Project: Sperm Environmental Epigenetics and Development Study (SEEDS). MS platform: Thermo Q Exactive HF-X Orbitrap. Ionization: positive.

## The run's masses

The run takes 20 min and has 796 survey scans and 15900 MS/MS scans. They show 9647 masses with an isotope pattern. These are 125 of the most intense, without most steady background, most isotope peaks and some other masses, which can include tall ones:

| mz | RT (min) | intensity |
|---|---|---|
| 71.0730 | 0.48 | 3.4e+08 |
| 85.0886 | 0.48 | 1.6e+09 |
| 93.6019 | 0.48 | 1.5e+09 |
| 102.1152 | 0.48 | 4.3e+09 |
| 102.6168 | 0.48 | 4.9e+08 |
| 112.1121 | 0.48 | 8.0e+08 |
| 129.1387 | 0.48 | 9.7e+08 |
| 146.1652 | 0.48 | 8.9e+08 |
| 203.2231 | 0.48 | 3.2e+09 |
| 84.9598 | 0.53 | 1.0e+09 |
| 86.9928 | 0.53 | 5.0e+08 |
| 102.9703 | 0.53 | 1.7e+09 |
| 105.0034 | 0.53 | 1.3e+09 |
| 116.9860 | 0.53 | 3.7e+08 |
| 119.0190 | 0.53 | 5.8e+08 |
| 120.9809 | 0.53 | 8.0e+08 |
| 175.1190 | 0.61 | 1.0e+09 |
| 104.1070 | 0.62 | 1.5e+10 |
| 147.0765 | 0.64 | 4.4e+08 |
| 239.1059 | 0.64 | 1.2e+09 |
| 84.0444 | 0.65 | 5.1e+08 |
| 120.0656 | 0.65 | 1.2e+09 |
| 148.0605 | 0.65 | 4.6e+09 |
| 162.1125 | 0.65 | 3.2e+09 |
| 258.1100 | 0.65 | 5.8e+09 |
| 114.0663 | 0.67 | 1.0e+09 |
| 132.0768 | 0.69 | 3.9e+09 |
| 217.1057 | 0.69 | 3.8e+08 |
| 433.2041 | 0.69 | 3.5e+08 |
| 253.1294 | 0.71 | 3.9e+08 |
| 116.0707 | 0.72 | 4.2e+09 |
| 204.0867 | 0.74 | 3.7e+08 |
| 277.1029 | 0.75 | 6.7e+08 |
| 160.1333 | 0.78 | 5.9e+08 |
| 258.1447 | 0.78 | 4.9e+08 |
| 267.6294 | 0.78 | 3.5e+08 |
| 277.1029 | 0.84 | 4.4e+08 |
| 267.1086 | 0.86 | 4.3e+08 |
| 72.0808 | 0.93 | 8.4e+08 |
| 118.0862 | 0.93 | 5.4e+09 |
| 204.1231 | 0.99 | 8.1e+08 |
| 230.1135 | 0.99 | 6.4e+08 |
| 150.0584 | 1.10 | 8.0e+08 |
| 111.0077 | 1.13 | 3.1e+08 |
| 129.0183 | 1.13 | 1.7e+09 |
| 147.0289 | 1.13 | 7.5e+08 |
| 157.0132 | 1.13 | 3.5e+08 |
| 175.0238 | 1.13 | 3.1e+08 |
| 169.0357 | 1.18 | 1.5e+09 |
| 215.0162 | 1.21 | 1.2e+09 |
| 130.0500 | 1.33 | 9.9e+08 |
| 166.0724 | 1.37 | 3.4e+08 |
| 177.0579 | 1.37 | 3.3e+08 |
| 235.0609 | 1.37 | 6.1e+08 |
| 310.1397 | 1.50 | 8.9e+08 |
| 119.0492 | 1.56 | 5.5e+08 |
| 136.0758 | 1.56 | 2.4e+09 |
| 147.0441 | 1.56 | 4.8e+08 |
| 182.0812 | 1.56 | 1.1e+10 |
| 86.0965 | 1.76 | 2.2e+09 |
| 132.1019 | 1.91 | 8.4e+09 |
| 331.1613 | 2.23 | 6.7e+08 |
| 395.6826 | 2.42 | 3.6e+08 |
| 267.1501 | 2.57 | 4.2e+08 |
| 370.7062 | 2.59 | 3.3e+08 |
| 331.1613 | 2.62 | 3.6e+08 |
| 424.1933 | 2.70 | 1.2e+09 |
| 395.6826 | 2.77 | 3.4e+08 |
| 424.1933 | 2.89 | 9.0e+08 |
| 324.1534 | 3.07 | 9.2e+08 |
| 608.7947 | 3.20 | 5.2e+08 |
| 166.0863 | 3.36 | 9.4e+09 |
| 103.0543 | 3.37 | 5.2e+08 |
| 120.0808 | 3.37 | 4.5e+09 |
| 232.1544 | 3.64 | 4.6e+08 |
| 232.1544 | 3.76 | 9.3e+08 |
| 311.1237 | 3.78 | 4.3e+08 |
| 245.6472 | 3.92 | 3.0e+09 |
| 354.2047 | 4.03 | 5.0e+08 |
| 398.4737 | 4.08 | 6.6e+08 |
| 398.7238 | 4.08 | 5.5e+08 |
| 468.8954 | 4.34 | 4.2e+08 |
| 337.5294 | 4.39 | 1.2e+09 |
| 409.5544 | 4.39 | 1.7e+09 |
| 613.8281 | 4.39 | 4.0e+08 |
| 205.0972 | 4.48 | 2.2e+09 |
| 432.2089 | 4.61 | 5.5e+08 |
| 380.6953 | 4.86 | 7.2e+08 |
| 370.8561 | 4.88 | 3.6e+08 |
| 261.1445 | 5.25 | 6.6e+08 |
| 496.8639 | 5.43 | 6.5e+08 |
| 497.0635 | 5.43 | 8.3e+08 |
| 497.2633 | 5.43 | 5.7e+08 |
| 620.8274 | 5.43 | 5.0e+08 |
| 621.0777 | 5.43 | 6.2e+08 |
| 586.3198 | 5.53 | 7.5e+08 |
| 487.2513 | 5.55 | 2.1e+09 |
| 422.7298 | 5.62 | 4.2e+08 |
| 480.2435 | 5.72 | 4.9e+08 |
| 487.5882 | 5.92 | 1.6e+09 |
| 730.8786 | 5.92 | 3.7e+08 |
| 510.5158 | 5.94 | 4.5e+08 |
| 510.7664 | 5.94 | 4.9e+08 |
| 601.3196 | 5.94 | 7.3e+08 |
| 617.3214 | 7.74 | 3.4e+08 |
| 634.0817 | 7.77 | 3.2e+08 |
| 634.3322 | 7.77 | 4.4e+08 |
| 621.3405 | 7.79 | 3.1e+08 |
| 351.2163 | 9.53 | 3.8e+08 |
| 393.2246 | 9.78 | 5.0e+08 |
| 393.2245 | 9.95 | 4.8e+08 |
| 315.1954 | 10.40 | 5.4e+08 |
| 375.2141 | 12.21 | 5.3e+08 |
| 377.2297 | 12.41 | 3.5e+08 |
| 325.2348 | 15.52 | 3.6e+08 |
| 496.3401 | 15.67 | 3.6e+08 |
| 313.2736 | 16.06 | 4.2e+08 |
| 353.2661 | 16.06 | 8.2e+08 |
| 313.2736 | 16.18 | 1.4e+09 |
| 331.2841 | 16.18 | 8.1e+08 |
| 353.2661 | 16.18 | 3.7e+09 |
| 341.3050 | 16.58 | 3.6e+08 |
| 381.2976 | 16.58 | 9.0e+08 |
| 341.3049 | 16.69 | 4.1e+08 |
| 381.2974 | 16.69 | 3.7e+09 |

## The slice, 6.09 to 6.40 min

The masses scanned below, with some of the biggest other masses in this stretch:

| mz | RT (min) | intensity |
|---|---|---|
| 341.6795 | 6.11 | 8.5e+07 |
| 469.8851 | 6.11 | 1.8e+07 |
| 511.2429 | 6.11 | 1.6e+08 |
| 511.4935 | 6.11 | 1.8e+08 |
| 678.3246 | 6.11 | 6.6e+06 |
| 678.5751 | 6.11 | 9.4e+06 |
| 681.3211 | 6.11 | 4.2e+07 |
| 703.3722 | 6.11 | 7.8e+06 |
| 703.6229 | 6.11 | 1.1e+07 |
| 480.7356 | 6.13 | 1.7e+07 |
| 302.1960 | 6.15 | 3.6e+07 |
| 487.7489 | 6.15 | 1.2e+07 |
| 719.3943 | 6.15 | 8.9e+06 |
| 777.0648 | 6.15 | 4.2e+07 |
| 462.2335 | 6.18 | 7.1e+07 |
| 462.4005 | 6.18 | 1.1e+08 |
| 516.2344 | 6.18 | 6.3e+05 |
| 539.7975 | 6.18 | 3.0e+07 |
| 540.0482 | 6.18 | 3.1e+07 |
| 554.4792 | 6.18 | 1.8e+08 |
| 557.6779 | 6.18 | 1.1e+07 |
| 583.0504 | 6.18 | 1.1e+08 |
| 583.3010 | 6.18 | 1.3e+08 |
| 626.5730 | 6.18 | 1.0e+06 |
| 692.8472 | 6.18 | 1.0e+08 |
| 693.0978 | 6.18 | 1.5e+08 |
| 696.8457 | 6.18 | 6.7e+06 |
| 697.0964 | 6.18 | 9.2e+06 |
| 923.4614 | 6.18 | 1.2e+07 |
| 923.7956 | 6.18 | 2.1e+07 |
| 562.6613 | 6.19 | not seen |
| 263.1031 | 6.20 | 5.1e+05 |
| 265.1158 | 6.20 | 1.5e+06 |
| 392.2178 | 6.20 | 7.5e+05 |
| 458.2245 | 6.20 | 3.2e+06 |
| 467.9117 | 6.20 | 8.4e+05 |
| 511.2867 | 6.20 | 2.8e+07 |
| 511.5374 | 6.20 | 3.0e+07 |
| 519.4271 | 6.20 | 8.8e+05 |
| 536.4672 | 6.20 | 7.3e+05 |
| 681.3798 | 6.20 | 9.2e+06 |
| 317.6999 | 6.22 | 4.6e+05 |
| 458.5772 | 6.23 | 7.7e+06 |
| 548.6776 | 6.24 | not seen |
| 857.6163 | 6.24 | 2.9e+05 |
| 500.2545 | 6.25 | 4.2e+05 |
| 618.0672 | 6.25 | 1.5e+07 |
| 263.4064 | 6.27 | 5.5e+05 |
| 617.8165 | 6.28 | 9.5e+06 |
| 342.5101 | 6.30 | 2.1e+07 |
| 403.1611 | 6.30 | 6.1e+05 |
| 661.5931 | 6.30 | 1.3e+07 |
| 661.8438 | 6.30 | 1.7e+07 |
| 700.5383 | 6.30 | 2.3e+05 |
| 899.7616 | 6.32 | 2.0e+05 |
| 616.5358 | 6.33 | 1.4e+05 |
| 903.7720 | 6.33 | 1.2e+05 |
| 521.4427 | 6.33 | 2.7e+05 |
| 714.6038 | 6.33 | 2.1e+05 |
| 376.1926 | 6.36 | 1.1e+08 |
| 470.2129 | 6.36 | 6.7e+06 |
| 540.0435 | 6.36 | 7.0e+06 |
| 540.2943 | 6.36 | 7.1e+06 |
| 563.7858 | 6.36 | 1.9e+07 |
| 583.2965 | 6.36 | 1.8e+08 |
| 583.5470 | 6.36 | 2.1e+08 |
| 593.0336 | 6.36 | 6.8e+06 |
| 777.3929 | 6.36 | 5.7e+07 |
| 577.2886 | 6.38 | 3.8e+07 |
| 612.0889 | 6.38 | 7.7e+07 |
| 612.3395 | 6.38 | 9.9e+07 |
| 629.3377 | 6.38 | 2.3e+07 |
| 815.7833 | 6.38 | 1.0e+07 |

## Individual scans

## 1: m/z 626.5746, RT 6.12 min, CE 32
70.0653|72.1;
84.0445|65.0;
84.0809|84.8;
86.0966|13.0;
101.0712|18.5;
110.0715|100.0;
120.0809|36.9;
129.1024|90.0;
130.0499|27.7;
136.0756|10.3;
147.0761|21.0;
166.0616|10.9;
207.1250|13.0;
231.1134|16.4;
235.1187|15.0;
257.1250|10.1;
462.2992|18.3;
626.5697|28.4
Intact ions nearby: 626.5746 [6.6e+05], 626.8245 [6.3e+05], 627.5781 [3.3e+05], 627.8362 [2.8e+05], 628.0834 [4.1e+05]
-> Low-mass fragments fit 147.0761 C5H11N2O3+, 136.0756 C8H10NO+, 130.0499 C5H8NO3+, 129.1024 C6H13N2O+, 120.0809 C8H10N+, 110.0715 C5H8N3+, 101.0712 C4H9N2O+, 86.0966 C5H12N+, 84.0809 C5H10N+, 84.0445 C4H6NO+, 70.0653 C4H8N+. Possible markers: 120.0809 (phenylalanine immonium), 110.0715 (histidine immonium), 84.0809 (lysine or pipecolate immonium). Formula: undetermined. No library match.

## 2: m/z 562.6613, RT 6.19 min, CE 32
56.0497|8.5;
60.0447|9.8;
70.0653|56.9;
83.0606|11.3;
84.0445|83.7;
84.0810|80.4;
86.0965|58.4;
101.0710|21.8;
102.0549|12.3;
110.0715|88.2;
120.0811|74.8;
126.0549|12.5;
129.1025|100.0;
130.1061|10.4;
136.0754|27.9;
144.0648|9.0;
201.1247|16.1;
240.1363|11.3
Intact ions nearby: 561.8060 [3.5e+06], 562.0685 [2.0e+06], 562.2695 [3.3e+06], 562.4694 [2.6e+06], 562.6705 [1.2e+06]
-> Low-mass fragments fit 136.0754 C8H10NO+, 129.1025 C6H13N2O+, 126.0549 C6H8NO2+, 120.0811 C8H10N+, 110.0715 C5H8N3+, 102.0549 C4H8NO2+, 101.0710 C4H9N2O+, 86.0965 C5H12N+, 84.0810 C5H10N+, 84.0445 C4H6NO+, 83.0606 C4H7N2+, 70.0653 C4H8N+, 60.0447 C2H6NO+, 56.0497 C3H6N+. Possible markers: 136.0754 (tyrosine immonium), 120.0811 (phenylalanine immonium), 110.0715 (histidine immonium). Formula: undetermined. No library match.

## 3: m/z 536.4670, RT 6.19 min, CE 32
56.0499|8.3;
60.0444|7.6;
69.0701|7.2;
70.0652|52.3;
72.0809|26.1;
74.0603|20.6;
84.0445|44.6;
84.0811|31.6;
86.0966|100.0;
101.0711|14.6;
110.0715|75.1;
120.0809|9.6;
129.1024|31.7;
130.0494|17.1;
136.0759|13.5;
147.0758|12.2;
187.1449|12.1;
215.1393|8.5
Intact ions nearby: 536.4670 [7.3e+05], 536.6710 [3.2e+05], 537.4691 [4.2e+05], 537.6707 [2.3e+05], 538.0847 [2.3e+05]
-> Low-mass fragments fit 136.0759 C8H10NO+, 130.0494 C5H8NO3+, 129.1024 C6H13N2O+, 120.0809 C8H10N+, 110.0715 C5H8N3+, 101.0711 C4H9N2O+, 86.0966 C5H12N+, 84.0811 C5H10N+, 84.0445 C4H6NO+, 74.0603 C3H8NO+, 72.0809 C4H10N+, 70.0652 C4H8N+, 69.0701 C5H9+, 60.0444 C2H6NO+, 56.0499 C3H6N+. Possible markers: 110.0715 (histidine immonium), 86.0966 (leucine or isoleucine immonium), 84.0811 (lysine or pipecolate immonium). Formula: undetermined. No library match. The spectrum may be mixed.

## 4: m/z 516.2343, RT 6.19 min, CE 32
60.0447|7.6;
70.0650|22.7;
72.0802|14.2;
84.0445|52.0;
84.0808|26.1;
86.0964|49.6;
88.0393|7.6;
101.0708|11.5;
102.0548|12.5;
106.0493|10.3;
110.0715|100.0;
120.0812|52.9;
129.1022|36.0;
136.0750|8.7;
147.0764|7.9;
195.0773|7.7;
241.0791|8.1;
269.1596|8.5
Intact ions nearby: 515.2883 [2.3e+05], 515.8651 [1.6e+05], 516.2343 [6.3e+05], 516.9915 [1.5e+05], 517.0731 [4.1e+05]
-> Candidate ion formulas, none certain: C26H34N3O8+, score 0.51. Top candidate: [M+H]+ of C26H33N3O8. Under C26H34N3O8+: fragments: 269.1596 C11H25O7+, 195.0773 C9H11N2O3+, 147.0764 C5H11N2O3+, 136.0750 C8H10NO+, 129.1022 C6H13N2O+, 120.0812 C8H10N+, 110.0715 C5H8N3+, 106.0493 C3H8NO3+, 102.0548 C4H8NO2+, 101.0708 C4H9N2O+, 88.0393 C3H6NO2+, 86.0964 C5H12N+, 84.0808 C5H10N+, 84.0445 C4H6NO+, 72.0802 C4H10N+, 70.0650 C4H8N+, 60.0447 C2H6NO+. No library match.

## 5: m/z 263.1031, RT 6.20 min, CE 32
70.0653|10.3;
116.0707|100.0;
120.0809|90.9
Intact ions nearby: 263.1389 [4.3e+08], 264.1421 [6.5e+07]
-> Tentative composition C13H15N2O4+. Confidence 0.68. Likely class: Carboxylic acids and derivatives. The spectrum may be mixed.
Assigned peaks:
  70.0653 C4H8N+
  116.0707 C5H10NO2+
  120.0809 C8H10N+
Structure candidates for C13H14N2O4 [M+H]+, most likely first:
  O=C(O)CC1NC(=O)C(Cc2ccccc2)NC1=O (0.07)
  6-amino-3-benzyl-1,4-oxazocane-2,5,8-trione, NC1CC(=O)OC(=O)C(Cc2ccccc2)NC1=O (0.04)
  not listed (0.89)

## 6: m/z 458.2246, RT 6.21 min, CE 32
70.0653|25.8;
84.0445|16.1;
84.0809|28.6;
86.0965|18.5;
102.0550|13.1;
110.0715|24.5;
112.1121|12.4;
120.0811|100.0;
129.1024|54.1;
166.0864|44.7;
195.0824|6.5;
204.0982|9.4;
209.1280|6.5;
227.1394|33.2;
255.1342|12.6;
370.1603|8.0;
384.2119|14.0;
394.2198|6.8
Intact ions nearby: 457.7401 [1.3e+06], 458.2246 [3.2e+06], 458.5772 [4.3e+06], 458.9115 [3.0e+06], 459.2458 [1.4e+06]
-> Likely formula C19H31N5O8 ([M+H]+, ion C19H32N5O8+). A better scan would help confirm this. Confidence 0.75. The spectrum may be mixed.
Assigned peaks:
  70.0653 C4H8N+
  84.0445 C4H6NO+
  84.0809 C5H10N+
  86.0965 C5H12N+
  102.0550 C4H8NO2+
  110.0715 C5H8N3+
  112.1121 C7H14N+
  120.0811 C8H10N+
  129.1024 C6H13N2O+
  166.0864 C9H12NO2+
  204.0982 C7H14N3O4+
  209.1280 C11H17N2O2+
  227.1394 C11H19N2O3+
  255.1342 C12H19N2O4+
  370.1603 C16H24N3O7+ (loss of C3H8N2O)
  384.2119 C18H30N3O6+ (loss of CH2N2O2)

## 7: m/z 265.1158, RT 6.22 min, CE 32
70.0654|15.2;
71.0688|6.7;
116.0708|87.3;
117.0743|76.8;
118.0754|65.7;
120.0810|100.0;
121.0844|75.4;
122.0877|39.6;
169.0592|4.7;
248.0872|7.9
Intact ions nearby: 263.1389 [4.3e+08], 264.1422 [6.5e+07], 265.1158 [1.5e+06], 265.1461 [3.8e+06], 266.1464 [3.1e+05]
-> Tentative composition C11H18N2NaO4+. Confidence 0.57. The spectrum may be mixed.
Assigned peaks:
  70.0654 C4H8N+
  116.0708 C5H10NO2+
  120.0810 C8H10N+
  169.0592 C5H10N2NaO3+ (loss of C6H8O)

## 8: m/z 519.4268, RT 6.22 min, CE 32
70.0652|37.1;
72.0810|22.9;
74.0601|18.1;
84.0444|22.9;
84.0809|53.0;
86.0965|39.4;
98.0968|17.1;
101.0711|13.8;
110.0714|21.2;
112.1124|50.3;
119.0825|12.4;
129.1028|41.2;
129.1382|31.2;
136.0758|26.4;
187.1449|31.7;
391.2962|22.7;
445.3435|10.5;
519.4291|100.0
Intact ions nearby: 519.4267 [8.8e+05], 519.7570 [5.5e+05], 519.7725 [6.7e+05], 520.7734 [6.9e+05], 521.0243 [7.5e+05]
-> Candidate ion formulas, none certain: C30H55N4O3+, score 0.92. Top candidate: [M+H]+ of C30H54N4O3. Under C30H55N4O3+: fragment formulas: 445.3435 C27H45N2O3+, 391.2962 C23H39N2O3+, 187.1449 C9H19N2O2+, 136.0758 C8H10NO+, 129.1382 C7H17N2+, 129.1028 C6H13N2O+, 119.0825 C4H11N2O2+, 112.1124 C7H14N+, 110.0714 C5H8N3+, 101.0711 C4H9N2O+, 98.0968 C6H12N+, 86.0965 C5H12N+, 84.0809 C5H10N+, 84.0444 C4H6NO+, 74.0601 C3H8NO+, 72.0810 C4H10N+, 70.0652 C4H8N+. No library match. The spectrum may be mixed.

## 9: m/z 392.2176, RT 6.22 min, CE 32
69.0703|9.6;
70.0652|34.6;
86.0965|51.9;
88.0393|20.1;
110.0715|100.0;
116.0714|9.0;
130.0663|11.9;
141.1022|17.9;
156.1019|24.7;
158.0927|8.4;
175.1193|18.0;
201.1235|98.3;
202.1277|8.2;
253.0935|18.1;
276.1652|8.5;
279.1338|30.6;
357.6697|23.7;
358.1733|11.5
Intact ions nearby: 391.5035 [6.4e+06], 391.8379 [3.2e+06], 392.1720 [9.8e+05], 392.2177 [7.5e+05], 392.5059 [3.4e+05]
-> Likely formula C20H29N3O5 ([M+H]+, ion C20H30N3O5+). A better scan would help confirm this. Confidence 0.87. The spectrum may be mixed.
Assigned peaks:
  69.0703 C5H9+
  70.0652 C4H8N+
  86.0965 C5H12N+
  88.0393 C3H6NO2+
  110.0715 C5H8N3+
  116.0714 C5H10NO2+
  141.1022 C7H13N2O+
  156.1019 C8H14NO2+
  158.0927 C6H12N3O2+
  201.1235 C9H17N2O3+
  279.1338 C14H19N2O4+

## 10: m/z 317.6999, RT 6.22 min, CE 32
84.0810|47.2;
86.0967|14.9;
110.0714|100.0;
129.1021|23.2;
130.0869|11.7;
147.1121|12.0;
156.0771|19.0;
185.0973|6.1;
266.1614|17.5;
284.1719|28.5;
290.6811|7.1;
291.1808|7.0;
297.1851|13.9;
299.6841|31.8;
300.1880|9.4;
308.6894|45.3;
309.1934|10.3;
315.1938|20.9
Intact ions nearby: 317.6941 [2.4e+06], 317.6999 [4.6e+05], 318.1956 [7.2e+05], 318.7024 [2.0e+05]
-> Low-mass fragments fit 110.0714 C5H8N3+, 86.0967 C5H12N+, 84.0810 C5H10N+. Possible markers: 110.0714 (histidine immonium), 84.0810 (lysine or pipecolate immonium). Formula: undetermined. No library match. The spectrum may be mixed.

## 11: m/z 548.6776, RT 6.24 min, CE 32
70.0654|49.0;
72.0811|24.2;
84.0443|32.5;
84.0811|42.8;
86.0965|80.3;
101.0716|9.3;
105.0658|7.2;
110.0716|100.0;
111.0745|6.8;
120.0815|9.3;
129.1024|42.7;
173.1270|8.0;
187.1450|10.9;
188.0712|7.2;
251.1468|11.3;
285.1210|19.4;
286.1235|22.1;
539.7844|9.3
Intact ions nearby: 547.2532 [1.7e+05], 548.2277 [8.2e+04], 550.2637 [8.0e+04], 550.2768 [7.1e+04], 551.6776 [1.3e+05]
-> Low-mass fragments fit 129.1024 C6H13N2O+, 120.0815 C8H10N+, 110.0716 C5H8N3+, 105.0658 C3H9N2O2+, 101.0716 C4H9N2O+, 86.0965 C5H12N+, 84.0811 C5H10N+, 84.0443 C4H6NO+, 72.0811 C4H10N+, 70.0654 C4H8N+. Possible markers: 110.0716 (histidine immonium), 86.0965 (leucine or isoleucine immonium), 84.0811 (lysine or pipecolate immonium). Formula: undetermined. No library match.

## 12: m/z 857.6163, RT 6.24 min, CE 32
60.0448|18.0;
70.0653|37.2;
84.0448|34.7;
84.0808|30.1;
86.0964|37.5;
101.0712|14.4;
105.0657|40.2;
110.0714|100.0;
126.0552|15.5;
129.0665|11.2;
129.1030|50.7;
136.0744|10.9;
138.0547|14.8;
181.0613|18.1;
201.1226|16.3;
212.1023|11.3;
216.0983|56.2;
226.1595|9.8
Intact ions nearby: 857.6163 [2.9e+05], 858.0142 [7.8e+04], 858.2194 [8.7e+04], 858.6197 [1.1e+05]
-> Low-mass fragments fit 138.0547 C7H8NO2+, 129.0665 C5H9N2O2+, 126.0552 C6H8NO2+, 110.0714 C5H8N3+, 105.0657 C3H9N2O2+, 101.0712 C4H9N2O+, 86.0964 C5H12N+, 84.0808 C5H10N+, 84.0448 C4H6NO+, 70.0653 C4H8N+, 60.0448 C2H6NO+. Possible markers: 110.0714 (histidine immonium), 86.0964 (leucine or isoleucine immonium), 84.0808 (lysine or pipecolate immonium). Formula: undetermined. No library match.

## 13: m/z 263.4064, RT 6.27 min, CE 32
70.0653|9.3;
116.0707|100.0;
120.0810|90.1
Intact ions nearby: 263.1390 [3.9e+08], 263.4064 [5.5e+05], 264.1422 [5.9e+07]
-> Formula: undetermined. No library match. The spectrum may be mixed.

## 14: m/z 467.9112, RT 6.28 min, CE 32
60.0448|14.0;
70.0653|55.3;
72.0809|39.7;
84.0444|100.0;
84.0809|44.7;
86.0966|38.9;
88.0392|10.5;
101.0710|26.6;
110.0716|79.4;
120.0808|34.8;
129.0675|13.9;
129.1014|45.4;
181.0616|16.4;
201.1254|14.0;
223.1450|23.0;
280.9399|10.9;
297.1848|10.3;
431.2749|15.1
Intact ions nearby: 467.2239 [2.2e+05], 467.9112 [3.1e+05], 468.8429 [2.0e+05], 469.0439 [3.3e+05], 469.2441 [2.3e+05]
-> Low-mass fragments fit 120.0808 C8H10N+, 110.0716 C5H8N3+, 101.0710 C4H9N2O+, 88.0392 C3H6NO2+, 86.0966 C5H12N+, 84.0809 C5H10N+, 84.0444 C4H6NO+, 72.0809 C4H10N+, 70.0653 C4H8N+, 60.0448 C2H6NO+. Possible markers: 120.0808 (phenylalanine immonium), 110.0716 (histidine immonium), 86.0966 (leucine or isoleucine immonium). Formula: undetermined. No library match. The spectrum may be mixed.

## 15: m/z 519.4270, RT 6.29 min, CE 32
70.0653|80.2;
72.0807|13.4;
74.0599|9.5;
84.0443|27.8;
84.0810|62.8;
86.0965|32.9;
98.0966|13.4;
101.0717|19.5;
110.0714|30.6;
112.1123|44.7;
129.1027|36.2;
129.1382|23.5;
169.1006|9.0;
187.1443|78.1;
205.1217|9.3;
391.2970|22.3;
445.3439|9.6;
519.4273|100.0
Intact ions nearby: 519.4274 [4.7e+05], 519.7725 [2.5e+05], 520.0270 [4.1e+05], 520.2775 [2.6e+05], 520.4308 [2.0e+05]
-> Candidate ion formulas, none certain: C30H55N4O3+, score 0.55. Top candidate: [M+H]+ of C30H54N4O3. Under C30H55N4O3+: fragment formulas: 445.3439 C27H45N2O3+, 391.2970 C23H39N2O3+, 205.1217 C13H17O2+, 187.1443 C9H19N2O2+, 169.1006 C13H13+, 129.1382 C7H17N2+, 129.1027 C6H13N2O+, 112.1123 C7H14N+, 110.0714 C5H8N3+, 101.0717 C4H9N2O+, 98.0966 C6H12N+, 86.0965 C5H12N+, 84.0810 C5H10N+, 84.0443 C4H6NO+, 74.0599 C3H8NO+, 72.0807 C4H10N+, 70.0653 C4H8N+. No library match. The spectrum may be mixed.

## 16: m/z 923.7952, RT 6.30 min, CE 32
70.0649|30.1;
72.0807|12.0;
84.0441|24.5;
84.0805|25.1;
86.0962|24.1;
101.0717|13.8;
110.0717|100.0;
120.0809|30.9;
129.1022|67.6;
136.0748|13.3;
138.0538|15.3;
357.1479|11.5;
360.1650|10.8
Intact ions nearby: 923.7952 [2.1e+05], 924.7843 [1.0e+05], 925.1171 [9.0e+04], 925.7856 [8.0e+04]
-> Low-mass fragments fit 129.1022 C6H13N2O+, 120.0809 C8H10N+, 110.0717 C5H8N3+, 86.0962 C5H12N+, 84.0805 C5H10N+, 84.0441 C4H6NO+, 72.0807 C4H10N+, 70.0649 C4H8N+. Possible markers: 120.0809 (phenylalanine immonium), 110.0717 (histidine immonium), 86.0962 (leucine or isoleucine immonium). Formula: undetermined. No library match.

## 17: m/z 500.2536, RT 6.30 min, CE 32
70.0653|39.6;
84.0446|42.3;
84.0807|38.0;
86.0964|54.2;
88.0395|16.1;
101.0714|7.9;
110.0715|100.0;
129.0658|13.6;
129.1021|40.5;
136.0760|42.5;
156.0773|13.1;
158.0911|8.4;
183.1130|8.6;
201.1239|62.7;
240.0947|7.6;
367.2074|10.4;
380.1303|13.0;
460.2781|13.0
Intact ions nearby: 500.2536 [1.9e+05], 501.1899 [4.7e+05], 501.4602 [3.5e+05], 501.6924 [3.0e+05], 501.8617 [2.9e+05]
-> Low-mass fragments fit 136.0760 C8H10NO+, 129.1021 C6H13N2O+, 129.0658 C5H9N2O2+, 110.0715 C5H8N3+, 101.0714 C4H9N2O+, 88.0395 C3H6NO2+, 86.0964 C5H12N+, 84.0807 C5H10N+, 84.0446 C4H6NO+, 70.0653 C4H8N+. Possible markers: 136.0760 (tyrosine immonium), 110.0715 (histidine immonium), 86.0964 (leucine or isoleucine immonium). Formula: undetermined. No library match. The spectrum may be mixed.

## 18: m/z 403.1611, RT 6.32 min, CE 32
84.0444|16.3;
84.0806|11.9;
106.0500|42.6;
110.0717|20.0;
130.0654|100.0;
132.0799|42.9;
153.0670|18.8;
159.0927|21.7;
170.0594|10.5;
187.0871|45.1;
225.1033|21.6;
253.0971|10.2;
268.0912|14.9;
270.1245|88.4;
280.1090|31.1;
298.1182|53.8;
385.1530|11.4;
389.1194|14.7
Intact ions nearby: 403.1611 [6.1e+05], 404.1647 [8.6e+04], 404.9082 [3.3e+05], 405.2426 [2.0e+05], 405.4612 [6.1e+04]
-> Tentative composition C19H23N4O6+. Confidence 0.84.
Assigned peaks:
  84.0444 C4H6NO+
  84.0806 C5H10N+
  106.0500 C3H8NO3+
  110.0717 C5H8N3+
  130.0654 C9H8N+
  132.0799 C9H10N+
  159.0927 C10H11N2+
  170.0594 C11H8NO+
  187.0871 C11H11N2O+
  225.1033 C14H13N2O+
  253.0971 C15H13N2O2+
  270.1245 C15H16N3O2+
  280.1090 C16H14N3O2+
  298.1182 C16H16N3O3+

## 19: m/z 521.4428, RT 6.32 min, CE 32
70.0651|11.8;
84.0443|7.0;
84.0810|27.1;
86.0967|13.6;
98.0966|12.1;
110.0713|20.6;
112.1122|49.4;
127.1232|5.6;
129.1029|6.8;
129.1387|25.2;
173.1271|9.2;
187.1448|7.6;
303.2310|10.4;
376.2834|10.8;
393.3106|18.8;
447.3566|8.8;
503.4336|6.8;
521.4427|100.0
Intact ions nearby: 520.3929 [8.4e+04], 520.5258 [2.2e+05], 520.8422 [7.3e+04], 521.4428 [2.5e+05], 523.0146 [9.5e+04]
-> Neutral losses: H2O to 503.4336. Candidate ion formulas, none certain: C30H57N4O3+, score 0.89. Top candidate: [M+H]+ of C30H56N4O3. Under C30H57N4O3+: peaks explained: 503.4336 C30H55N4O2+, 393.3106 C23H41N2O3+, 187.1448 C9H19N2O2+, 129.1387 C7H17N2+, 129.1029 C6H13N2O+, 127.1232 C7H15N2+, 112.1122 C7H14N+, 110.0713 C5H8N3+, 98.0966 C6H12N+, 86.0967 C5H12N+, 84.0810 C5H10N+, 84.0443 C4H6NO+, 70.0651 C4H8N+. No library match.

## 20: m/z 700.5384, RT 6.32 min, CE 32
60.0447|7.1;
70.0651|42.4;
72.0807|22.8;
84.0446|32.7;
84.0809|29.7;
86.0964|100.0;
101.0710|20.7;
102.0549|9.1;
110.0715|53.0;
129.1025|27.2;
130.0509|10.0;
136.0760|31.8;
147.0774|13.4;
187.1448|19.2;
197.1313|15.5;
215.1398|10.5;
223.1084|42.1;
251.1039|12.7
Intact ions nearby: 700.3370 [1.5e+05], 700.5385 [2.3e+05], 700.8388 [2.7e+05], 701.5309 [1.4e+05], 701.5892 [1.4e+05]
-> Low-mass fragments fit 136.0760 C8H10NO+, 129.1025 C6H13N2O+, 110.0715 C5H8N3+, 102.0549 C4H8NO2+, 101.0710 C4H9N2O+, 86.0964 C5H12N+, 84.0809 C5H10N+, 84.0446 C4H6NO+, 72.0807 C4H10N+, 70.0651 C4H8N+, 60.0447 C2H6NO+. Possible markers: 136.0760 (tyrosine immonium), 110.0715 (histidine immonium), 86.0964 (leucine or isoleucine immonium). Formula: undetermined. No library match. The spectrum may be mixed.

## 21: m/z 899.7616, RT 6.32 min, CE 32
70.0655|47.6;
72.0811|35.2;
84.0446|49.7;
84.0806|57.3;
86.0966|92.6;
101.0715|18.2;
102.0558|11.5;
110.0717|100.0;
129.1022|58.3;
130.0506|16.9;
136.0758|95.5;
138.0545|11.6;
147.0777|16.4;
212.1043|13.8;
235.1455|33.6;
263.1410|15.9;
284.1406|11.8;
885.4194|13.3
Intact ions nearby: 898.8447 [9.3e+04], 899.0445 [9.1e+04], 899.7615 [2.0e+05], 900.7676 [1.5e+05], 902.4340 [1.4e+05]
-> Low-mass fragments fit 136.0758 C8H10NO+, 130.0506 C5H8NO3+, 129.1022 C6H13N2O+, 110.0717 C5H8N3+, 101.0715 C4H9N2O+, 86.0966 C5H12N+, 84.0806 C5H10N+, 84.0446 C4H6NO+, 72.0811 C4H10N+, 70.0655 C4H8N+. Possible markers: 136.0758 (tyrosine immonium), 110.0717 (histidine immonium), 86.0966 (leucine or isoleucine immonium). Formula: undetermined. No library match.

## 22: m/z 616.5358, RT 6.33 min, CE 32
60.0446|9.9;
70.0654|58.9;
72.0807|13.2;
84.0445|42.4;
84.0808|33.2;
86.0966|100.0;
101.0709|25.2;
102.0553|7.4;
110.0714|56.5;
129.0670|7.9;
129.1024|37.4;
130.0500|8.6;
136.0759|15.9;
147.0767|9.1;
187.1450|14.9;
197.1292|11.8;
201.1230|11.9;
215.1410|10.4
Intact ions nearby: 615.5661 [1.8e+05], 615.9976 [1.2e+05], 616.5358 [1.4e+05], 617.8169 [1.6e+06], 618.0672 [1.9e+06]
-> Low-mass fragments fit 147.0767 C5H11N2O3+, 136.0759 C8H10NO+, 130.0500 C5H8NO3+, 129.1024 C6H13N2O+, 110.0714 C5H8N3+, 102.0553 C4H8NO2+, 101.0709 C4H9N2O+, 86.0966 C5H12N+, 84.0808 C5H10N+, 84.0445 C4H6NO+, 72.0807 C4H10N+, 70.0654 C4H8N+, 60.0446 C2H6NO+. Possible markers: 136.0759 (tyrosine immonium), 110.0714 (histidine immonium), 86.0966 (leucine or isoleucine immonium). Formula: undetermined. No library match. The spectrum may be mixed.

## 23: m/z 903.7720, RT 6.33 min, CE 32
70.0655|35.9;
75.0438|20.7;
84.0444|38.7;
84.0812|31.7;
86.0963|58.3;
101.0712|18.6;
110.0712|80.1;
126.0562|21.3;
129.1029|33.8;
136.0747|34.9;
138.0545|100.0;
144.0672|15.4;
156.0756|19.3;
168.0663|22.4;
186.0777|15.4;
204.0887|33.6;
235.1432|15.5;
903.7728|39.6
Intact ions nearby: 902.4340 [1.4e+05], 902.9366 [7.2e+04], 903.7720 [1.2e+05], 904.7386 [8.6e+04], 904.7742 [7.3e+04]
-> Low-mass fragments fit 168.0663 C8H10NO3+, 129.1029 C6H13N2O+, 110.0712 C5H8N3+, 101.0712 C4H9N2O+, 86.0963 C5H12N+, 84.0812 C5H10N+, 84.0444 C4H6NO+, 75.0438 C3H7O2+, 70.0655 C4H8N+. Possible markers: 110.0712 (histidine immonium), 86.0963 (leucine or isoleucine immonium), 84.0812 (lysine or pipecolate immonium). Formula: undetermined. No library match.

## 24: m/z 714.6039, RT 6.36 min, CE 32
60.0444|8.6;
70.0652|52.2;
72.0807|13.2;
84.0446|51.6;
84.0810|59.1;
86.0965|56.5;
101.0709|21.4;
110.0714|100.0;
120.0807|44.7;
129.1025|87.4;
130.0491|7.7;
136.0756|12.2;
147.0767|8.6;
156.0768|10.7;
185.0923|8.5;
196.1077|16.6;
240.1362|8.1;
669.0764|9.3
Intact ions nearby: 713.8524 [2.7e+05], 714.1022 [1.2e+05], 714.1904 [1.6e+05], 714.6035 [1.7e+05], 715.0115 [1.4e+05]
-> Low-mass fragments fit 156.0768 C6H10N3O2+, 147.0767 C5H11N2O3+, 136.0756 C8H10NO+, 129.1025 C6H13N2O+, 120.0807 C8H10N+, 110.0714 C5H8N3+, 101.0709 C4H9N2O+, 86.0965 C5H12N+, 84.0810 C5H10N+, 84.0446 C4H6NO+, 72.0807 C4H10N+, 70.0652 C4H8N+, 60.0444 C2H6NO+. Possible markers: 120.0807 (phenylalanine immonium), 110.0714 (histidine immonium), 86.0965 (leucine or isoleucine immonium). Formula: undetermined. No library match. The spectrum may be mixed.

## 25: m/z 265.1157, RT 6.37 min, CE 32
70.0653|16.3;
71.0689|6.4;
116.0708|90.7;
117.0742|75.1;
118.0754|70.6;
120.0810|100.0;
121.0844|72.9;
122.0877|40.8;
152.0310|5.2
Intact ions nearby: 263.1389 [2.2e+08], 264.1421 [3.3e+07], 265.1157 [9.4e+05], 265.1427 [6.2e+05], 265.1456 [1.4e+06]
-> Tentative composition C11H18N2NaO4+. Confidence 0.57. The spectrum may be mixed.
Assigned peaks:
  70.0653 C4H8N+
  116.0708 C5H10NO2+
  120.0810 C8H10N+
  152.0310 C5H7NNaO3+

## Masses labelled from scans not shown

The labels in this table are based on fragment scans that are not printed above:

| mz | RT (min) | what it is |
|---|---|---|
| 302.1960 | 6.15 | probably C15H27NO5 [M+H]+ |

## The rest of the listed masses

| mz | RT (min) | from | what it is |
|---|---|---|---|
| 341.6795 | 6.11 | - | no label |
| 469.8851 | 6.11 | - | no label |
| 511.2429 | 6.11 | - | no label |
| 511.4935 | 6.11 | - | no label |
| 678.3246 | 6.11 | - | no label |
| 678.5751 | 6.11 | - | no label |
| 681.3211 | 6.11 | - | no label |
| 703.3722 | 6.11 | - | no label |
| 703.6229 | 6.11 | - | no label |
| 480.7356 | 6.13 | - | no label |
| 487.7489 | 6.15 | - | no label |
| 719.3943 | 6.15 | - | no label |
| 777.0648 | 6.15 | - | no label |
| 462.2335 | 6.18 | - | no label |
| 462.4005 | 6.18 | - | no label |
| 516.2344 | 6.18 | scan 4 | no label |
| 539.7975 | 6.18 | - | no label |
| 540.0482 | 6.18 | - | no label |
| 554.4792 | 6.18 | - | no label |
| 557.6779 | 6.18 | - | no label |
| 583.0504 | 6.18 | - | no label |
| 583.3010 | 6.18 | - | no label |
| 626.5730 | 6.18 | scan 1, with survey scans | probably an isotope peak of 626.0698 |
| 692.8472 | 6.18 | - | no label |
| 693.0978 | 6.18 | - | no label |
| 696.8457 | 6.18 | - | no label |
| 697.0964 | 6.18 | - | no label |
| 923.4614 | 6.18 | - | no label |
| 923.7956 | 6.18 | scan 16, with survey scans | probably an isotope peak of 923.4614 |
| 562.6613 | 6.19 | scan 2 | no label |
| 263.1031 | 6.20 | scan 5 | tentatively C13H15N2O4+ (the spectrum may be mixed) |
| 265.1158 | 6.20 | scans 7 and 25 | tentatively C11H18N2NaO4+ (the spectrum may be mixed) |
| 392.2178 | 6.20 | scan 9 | probably C20H29N3O5 [M+H]+ (the spectrum may be mixed) |
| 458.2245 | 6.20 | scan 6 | probably C19H31N5O8 [M+H]+ (the spectrum may be mixed) |
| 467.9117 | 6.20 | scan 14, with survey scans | probably an isotope peak of 467.5773 |
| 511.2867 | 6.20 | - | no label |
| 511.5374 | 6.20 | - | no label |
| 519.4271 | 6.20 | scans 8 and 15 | no label |
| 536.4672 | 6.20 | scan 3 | no label |
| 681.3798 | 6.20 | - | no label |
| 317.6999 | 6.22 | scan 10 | no label |
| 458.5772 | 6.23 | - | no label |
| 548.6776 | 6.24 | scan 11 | no label |
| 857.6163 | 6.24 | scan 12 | no label |
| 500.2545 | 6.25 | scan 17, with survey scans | probably an isotope peak of 499.7528 |
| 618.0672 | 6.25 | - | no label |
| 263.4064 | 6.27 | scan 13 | no label |
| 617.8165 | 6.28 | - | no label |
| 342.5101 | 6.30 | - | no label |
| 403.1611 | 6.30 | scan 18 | tentatively C19H23N4O6+ |
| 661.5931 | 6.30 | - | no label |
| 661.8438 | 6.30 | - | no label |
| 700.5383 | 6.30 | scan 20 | no label |
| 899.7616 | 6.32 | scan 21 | no label |
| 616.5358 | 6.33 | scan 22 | no label |
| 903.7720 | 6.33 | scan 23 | no label |
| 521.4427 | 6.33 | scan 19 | no label |
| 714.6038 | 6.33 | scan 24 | no label |
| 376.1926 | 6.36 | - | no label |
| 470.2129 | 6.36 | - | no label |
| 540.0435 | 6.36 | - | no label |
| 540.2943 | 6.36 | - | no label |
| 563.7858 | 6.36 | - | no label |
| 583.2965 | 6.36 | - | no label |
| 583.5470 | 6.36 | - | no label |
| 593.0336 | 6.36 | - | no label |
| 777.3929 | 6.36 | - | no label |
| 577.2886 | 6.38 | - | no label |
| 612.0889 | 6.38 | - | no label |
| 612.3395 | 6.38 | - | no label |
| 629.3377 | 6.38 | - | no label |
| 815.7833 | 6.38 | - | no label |